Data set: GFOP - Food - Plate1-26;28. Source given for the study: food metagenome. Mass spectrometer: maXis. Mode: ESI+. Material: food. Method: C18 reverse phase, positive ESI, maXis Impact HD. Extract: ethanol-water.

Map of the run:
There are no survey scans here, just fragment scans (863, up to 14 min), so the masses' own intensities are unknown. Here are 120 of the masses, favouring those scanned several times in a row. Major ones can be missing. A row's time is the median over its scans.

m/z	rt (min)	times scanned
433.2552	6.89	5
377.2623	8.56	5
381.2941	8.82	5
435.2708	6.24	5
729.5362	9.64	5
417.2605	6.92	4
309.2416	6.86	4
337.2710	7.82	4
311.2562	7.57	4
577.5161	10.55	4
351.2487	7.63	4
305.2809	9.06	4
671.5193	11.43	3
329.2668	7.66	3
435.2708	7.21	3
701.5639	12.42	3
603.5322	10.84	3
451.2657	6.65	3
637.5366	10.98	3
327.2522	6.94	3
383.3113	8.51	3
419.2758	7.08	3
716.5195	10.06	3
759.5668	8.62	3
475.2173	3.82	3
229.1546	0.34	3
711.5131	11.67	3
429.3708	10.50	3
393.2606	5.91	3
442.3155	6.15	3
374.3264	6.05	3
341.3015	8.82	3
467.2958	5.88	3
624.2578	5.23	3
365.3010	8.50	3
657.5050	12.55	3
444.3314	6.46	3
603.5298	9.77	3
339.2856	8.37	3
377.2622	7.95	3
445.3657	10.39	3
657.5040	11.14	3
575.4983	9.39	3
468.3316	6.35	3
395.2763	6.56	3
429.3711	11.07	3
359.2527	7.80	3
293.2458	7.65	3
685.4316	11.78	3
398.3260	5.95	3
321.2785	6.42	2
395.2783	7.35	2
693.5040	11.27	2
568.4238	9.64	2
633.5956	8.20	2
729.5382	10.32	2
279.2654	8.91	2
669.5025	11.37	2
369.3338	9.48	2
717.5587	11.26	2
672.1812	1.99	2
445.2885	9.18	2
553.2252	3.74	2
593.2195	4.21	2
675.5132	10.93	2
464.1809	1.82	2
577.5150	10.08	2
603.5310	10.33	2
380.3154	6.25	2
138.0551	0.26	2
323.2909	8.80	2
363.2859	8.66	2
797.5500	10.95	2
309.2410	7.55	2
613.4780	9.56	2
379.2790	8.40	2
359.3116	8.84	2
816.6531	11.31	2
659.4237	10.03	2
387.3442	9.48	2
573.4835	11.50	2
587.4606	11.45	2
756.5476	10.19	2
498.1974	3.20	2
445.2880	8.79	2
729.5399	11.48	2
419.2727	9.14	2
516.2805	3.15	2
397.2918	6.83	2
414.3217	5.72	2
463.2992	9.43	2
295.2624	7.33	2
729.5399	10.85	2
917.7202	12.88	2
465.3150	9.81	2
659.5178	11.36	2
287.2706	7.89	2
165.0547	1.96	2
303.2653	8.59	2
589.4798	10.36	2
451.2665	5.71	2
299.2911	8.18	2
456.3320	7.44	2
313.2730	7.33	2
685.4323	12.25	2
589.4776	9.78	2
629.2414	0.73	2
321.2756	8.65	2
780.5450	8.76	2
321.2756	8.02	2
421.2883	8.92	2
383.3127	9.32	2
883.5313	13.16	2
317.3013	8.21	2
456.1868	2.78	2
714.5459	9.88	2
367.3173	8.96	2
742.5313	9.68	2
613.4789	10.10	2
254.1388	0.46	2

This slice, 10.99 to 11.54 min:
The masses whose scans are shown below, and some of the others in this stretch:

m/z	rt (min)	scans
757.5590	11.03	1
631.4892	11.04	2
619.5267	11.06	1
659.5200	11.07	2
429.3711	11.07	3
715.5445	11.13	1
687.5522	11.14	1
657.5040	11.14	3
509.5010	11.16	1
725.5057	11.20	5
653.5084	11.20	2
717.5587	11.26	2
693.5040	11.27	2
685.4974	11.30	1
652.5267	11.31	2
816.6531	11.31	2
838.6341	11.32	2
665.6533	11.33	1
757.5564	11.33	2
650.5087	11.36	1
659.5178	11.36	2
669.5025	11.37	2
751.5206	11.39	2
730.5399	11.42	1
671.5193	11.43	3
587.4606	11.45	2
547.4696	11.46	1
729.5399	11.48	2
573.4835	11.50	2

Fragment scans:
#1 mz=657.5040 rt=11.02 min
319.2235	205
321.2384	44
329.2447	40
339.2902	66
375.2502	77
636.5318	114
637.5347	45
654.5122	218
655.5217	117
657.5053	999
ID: Composition C39H70NaO6+; not identified further. Class: Glycerolipids.
Peak assignments:
  321.2384 C18H34NaO3+
  657.5053 C39H70NaO6+ precursor

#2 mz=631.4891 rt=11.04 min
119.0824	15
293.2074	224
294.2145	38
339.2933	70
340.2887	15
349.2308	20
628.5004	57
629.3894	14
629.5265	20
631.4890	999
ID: Likely formula C37H68O6 ([M+Na]+, ion C37H68NaO6+). Class: Glycerolipids. This scan alone may not settle the call.
Peak assignments:
  293.2074 C16H30NaO3+
  631.4890 C37H68NaO6+ precursor

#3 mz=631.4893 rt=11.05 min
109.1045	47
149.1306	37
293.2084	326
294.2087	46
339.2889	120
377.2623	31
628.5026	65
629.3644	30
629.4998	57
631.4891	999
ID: Likely formula C37H68O6 ([M+Na]+, ion C37H68NaO6+). Class: Glycerolipids. This scan alone may not settle the call.
Peak assignments:
  377.2623 C21H38NaO4+
  631.4891 C37H68NaO6+ precursor

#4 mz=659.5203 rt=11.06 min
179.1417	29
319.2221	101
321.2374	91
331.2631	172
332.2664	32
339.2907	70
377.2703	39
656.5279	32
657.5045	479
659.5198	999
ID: Composition C39H72NaO6+; not identified further.

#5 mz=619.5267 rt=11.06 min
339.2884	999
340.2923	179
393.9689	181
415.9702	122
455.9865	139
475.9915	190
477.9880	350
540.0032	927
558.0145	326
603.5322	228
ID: Ion formula probably C39H71O5+.

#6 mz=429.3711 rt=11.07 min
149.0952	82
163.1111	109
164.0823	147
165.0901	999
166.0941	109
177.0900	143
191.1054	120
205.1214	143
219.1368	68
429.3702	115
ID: Likely formula C29H48O2 ([M+H]+, ion C29H49O2+). Class: Prenol lipids.
Peak assignments:
  149.0952 C10H13O+
  163.1111 C11H15O+
  165.0901 C10H13O2+
  177.0900 C11H13O2+
  191.1054 C12H15O2+
  205.1214 C13H17O2+
  219.1368 C14H19O2+
  429.3702 C29H49O2+ precursor

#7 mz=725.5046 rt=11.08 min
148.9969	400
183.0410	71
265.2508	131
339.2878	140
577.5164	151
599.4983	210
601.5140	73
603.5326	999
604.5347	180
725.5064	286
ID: Likely formula C41H73O8P ([M+H]+, ion C41H74O8P+). This scan alone may not settle the call.
Peak assignments:
  183.0410 C5H12O5P+
  265.2508 C18H33O+
  339.2878 C21H39O3+

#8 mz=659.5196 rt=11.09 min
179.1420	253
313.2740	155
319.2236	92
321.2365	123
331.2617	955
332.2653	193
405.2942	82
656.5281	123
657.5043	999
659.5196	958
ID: Composition C39H72NaO6+; not identified further. This scan alone may not settle the call.

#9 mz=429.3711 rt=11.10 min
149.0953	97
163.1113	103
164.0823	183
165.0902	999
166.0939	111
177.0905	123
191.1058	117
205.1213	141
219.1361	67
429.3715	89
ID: Likely formula C29H48O2 ([M+H]+, ion C29H49O2+). Class: Prenol lipids.
Peak assignments:
  149.0953 C10H13O+
  163.1113 C11H15O+
  165.0902 C10H13O2+
  177.0905 C11H13O2+
  191.1058 C12H15O2+
  205.1213 C13H17O2+
  219.1361 C14H19O2+
  429.3715 C29H49O2+ precursor

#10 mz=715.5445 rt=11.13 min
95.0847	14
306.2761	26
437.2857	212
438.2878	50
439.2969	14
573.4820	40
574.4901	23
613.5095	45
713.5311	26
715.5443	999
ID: Ranked ion formulas (unconfirmed): C39H75N2O9+, score 0.09.

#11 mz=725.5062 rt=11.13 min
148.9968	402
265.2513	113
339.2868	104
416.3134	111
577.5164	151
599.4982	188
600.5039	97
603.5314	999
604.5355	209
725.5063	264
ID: Likely formula C41H73O8P ([M+H]+, ion C41H74O8P+). This scan alone may not settle the call.
Peak assignments:
  265.2513 C18H33O+
  339.2868 C21H39O3+
  725.5063 C41H74O8P+ precursor

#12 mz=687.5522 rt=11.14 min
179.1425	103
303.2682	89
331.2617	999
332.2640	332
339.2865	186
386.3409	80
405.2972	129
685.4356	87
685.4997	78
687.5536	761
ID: Ion formula probably C41H76NaO6+. This ion alone may not settle the call.

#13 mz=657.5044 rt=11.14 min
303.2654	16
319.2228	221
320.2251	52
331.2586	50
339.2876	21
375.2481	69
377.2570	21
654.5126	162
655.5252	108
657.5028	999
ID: Likely formula C39H70O6 ([M+Na]+, ion C39H70NaO6+). Class: Glycerolipids.
Peak assignments:
  319.2228 C18H32NaO3+
  331.2586 C20H36NaO2+
  375.2481 C21H36NaO4+
  657.5028 C39H70NaO6+ precursor

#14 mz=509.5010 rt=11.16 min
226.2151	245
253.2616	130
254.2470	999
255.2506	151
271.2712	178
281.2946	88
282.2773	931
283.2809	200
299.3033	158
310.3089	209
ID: [M+H]+ of C32H64N2O2; a weak lead is N-[2-(tetradecanoylamino)ethyl]hexadecanamide, CCCCCCCCCCCCCCCC(=O)NCCNC(=O)CCCCCCCCCCCCC or something close to it. Class: Fatty Acyls.
Peak assignments:
  226.2151 C14H28NO+
  253.2616 C16H33N2+
  254.2470 C16H32NO+
  281.2946 C18H37N2+
  282.2773 C18H36NO+
  299.3033 C18H39N2O+
  310.3089 C20H40NO+

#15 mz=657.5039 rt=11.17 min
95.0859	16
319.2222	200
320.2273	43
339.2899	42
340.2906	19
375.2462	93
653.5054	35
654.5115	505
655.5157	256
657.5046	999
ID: Composition C39H70NaO6+; not identified further.

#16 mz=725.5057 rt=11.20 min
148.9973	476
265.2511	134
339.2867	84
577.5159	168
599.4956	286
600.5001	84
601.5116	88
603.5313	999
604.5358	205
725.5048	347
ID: Likely formula C41H73O8P ([M+H]+, ion C41H74O8P+). This scan alone may not settle the call.
Peak assignments:
  265.2511 C18H33O+
  339.2867 C21H39O3+
  725.5048 C41H74O8P+ precursor

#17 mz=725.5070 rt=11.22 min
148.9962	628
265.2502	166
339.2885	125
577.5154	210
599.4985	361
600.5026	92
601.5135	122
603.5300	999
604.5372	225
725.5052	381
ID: Likely formula C41H73O8P ([M+H]+, ion C41H74O8P+). This scan alone may not settle the call.
Peak assignments:
  265.2502 C18H33O+
  339.2885 C21H39O3+
  725.5052 C41H74O8P+ precursor

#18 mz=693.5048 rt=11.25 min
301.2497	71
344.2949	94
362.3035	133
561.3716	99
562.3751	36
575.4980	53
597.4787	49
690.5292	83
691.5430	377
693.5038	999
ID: Not annotated.

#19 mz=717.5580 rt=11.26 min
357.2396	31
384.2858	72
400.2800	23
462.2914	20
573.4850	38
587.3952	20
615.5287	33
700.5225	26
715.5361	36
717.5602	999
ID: Unknown.

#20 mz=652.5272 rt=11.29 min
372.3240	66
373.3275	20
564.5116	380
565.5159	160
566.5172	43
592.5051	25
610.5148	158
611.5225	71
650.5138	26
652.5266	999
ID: Likely inorganic or metal-containing ion.

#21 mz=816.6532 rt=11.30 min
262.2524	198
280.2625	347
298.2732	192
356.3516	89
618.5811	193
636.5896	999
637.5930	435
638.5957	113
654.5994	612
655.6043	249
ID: Tentatively the lipid HexCer 40:1;O4 (C46H89NO10, [M+H]+).
Peak assignments:
  262.2524 C18H32N+
  280.2625 C18H34NO+
  298.2732 C18H36NO2+
  356.3516 C22H46NO2+
  618.5811 C40H76NO3+
  636.5896 C40H78NO4+
  654.5994 C40H80NO5+

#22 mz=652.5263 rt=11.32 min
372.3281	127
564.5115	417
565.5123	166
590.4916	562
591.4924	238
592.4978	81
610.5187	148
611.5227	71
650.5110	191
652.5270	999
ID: Likely inorganic or metal-containing ion.

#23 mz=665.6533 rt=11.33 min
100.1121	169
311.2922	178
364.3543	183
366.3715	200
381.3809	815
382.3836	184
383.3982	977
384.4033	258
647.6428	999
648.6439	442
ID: Likely formula C42H84N2O3 ([M+H]+, ion C42H85N2O3+). Class: Fatty Acyls.
Structure candidates for C42H84N2O3 [M+H]+, most likely first:
  CCCCCCCCCCCCCCCCCC(=O)NCCCCCCNC(=O)CCCCCCCCCCC(O)CCCCCC (in silico), p=0.19
  something else, p=0.81
Peak assignments:
  100.1121 C6H14N+
  311.2922 C20H39O2+
  364.3543 C24H46NO+
  366.3715 C24H48NO+
  381.3809 C24H49N2O+
  383.3982 C24H51N2O+
  647.6428 C42H83N2O2+ loss of H2O

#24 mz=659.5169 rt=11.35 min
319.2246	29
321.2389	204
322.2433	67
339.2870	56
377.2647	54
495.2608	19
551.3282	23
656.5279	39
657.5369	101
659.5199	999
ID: Likely formula C39H72O6 ([M+Na]+, ion C39H72NaO6+). Class: Glycerolipids. This scan alone may not settle the call.
Peak assignments:
  321.2389 C18H34NaO3+
  659.5199 C39H72NaO6+ precursor

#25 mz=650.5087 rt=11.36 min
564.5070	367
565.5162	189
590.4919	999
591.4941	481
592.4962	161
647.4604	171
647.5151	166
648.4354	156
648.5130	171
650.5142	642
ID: Precursor loses C2H4O2 to 590.4919, C3H2O3 to 564.5070.

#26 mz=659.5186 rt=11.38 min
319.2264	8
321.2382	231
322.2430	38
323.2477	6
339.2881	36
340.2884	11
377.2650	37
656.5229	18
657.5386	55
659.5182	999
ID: Likely formula C39H72O6 ([M+Na]+, ion C39H72NaO6+). Class: Glycerolipids.
Structure candidates for C39H72O6 [M+Na]+, most likely first:
  CCCCCCC(O)CC=CCCCCCCCC(=O)OCCCOC(=O)CCCCCCCC=CCC(O)CCCCCC, p=0.11
  CCCCCCC(O)CC=CCCCCCCCC(=O)OCC(C)OC(=O)CCCCCCCC=CCC(O)CCCCCC, p=0.06
  something else, p=0.83
Peak assignments:
  321.2382 C18H34NaO3+
  659.5182 C39H72NaO6+ precursor

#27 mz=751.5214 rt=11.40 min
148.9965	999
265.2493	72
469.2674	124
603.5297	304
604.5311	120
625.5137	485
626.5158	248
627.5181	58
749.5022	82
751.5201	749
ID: Likely formula C41H77O8P ([M+Na]+, ion C41H77NaO8P+). Class: Glycerophospholipids.
Peak assignments:
  148.9965 C2H7NaO4P+
  265.2493 C16H34NaO+
  751.5201 C41H77NaO8P+ precursor

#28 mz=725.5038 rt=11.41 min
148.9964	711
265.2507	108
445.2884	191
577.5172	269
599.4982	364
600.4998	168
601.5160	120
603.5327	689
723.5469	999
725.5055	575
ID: Ion formula probably C39H75NaO8P+.
Peak assignments:
  148.9964 C2H7NaO4P+
  601.5160 C37H70NaO4+
  603.5327 C37H72NaO4+
  725.5055 C39H75NaO8P+ precursor

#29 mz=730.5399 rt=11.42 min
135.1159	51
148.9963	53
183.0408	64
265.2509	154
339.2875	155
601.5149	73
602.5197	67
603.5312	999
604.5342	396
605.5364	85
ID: Ion formula probably C41H78O8P+. The selected precursor is its M+1 isotope peak.

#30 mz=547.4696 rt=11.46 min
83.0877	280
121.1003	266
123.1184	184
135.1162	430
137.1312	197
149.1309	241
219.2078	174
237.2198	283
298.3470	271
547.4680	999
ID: Ion formula probably C35H63O4+. Class: Glycerolipids.
Peak assignments:
  121.1003 C9H13+
  123.1184 C9H15+
  135.1162 C10H15+
  137.1312 C10H17+
  149.1309 C11H17+
  237.2198 C16H29O+
  547.4680 C35H63O4+ precursor

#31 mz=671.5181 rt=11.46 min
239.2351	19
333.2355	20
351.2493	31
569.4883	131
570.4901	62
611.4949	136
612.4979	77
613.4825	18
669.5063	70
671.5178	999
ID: Precursor loses C2H4O2 to 611.4949. Ranked ion formulas (unconfirmed): C37H71N2O8+, score 0.10.

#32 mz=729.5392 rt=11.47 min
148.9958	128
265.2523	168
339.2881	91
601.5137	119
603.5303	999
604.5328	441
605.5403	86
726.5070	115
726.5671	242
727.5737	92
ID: Likely formula C41H77O8P ([M+H]+, ion C41H78O8P+). Class: Glycerophospholipids.
Peak assignments:
  265.2523 C18H33O+
  339.2881 C21H39O3+

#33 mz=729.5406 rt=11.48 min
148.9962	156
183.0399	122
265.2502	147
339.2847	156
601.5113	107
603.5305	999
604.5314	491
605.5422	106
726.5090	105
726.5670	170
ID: Likely formula C41H77O8P ([M+H]+, ion C41H78O8P+). Class: Glycerophospholipids.
Peak assignments:
  183.0399 C5H12O5P+
  265.2502 C18H33O+

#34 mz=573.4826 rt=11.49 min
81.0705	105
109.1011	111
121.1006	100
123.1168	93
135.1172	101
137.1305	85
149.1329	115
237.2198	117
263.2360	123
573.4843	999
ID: Ion formula probably C37H65O4+. This spectrum alone may not be enough to confirm it.
Peak assignments:
  81.0705 C6H9+
  109.1011 C8H13+
  121.1006 C9H13+
  123.1168 C9H15+
  135.1172 C10H15+
  149.1329 C11H17+
  237.2198 C16H29O+
  263.2360 C18H31O+
  573.4843 C37H65O4+ precursor

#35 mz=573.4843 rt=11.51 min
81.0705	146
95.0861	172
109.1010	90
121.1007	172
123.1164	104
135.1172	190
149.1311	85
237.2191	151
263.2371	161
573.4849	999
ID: Ranked ion formulas (unconfirmed): C37H65O4+, score 0.56. Assuming C37H65O4+: peaks explained: 263.2371 C18H31O+, 237.2191 C16H29O+, 149.1311 C11H17+, 135.1172 C10H15+, 123.1164 C9H15+, 121.1007 C9H13+, 109.1010 C8H13+, 95.0861 C7H11+, 81.0705 C6H9+.

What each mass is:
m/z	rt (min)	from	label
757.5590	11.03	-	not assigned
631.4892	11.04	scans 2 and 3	probably C37H68O6 [M+Na]+
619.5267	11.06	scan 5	tentatively C39H71O5+
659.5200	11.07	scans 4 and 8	probably C39H72NaO6+
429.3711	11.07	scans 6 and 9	probably C29H48O2 [M+H]+
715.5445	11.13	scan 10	not assigned
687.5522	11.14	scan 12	tentatively C41H76NaO6+
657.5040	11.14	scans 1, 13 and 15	probably C39H70O6 [M+Na]+
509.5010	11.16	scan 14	tentatively N-[2-(tetradecanoylamino)ethyl]hexadecanamide or an isomer, C32H64N2O2 [M+H]+, usually a lab contaminant
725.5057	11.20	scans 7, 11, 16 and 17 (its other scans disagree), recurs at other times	probably C41H73O8P [M+H]+ (perhaps background, or a peak's tail)
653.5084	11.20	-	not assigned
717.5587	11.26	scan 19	not assigned
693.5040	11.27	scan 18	not assigned
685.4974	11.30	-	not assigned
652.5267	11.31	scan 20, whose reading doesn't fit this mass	not assigned
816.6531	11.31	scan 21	tentatively HexCer 40:1;O4, C46H89NO10 [M+H]+
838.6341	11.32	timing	probably [M+Na]+ of the molecule that gives 816.6531 (tentatively HexCer 40:1;O4)
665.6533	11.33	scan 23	probably C42H84N2O3 [M+H]+
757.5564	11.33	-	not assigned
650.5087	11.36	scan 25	not assigned
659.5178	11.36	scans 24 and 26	probably C39H72O6 [M+Na]+
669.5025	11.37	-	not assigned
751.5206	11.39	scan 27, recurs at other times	probably C41H77O8P [M+Na]+ (perhaps background, or a peak's tail)
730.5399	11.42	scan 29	perhaps an isotope peak of C41H78O8P+
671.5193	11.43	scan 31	not assigned
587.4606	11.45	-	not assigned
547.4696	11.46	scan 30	tentatively C35H63O4+
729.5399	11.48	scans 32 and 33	probably C41H77O8P [M+H]+
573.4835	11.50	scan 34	tentatively C37H65O4+

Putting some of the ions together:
- At 11.31 min, 2 masses probably come from one molecule, tentatively HexCer 40:1;O4 (C46H89NO10): 816.6531 [M+H]+ and 838.6341 [M+Na]+.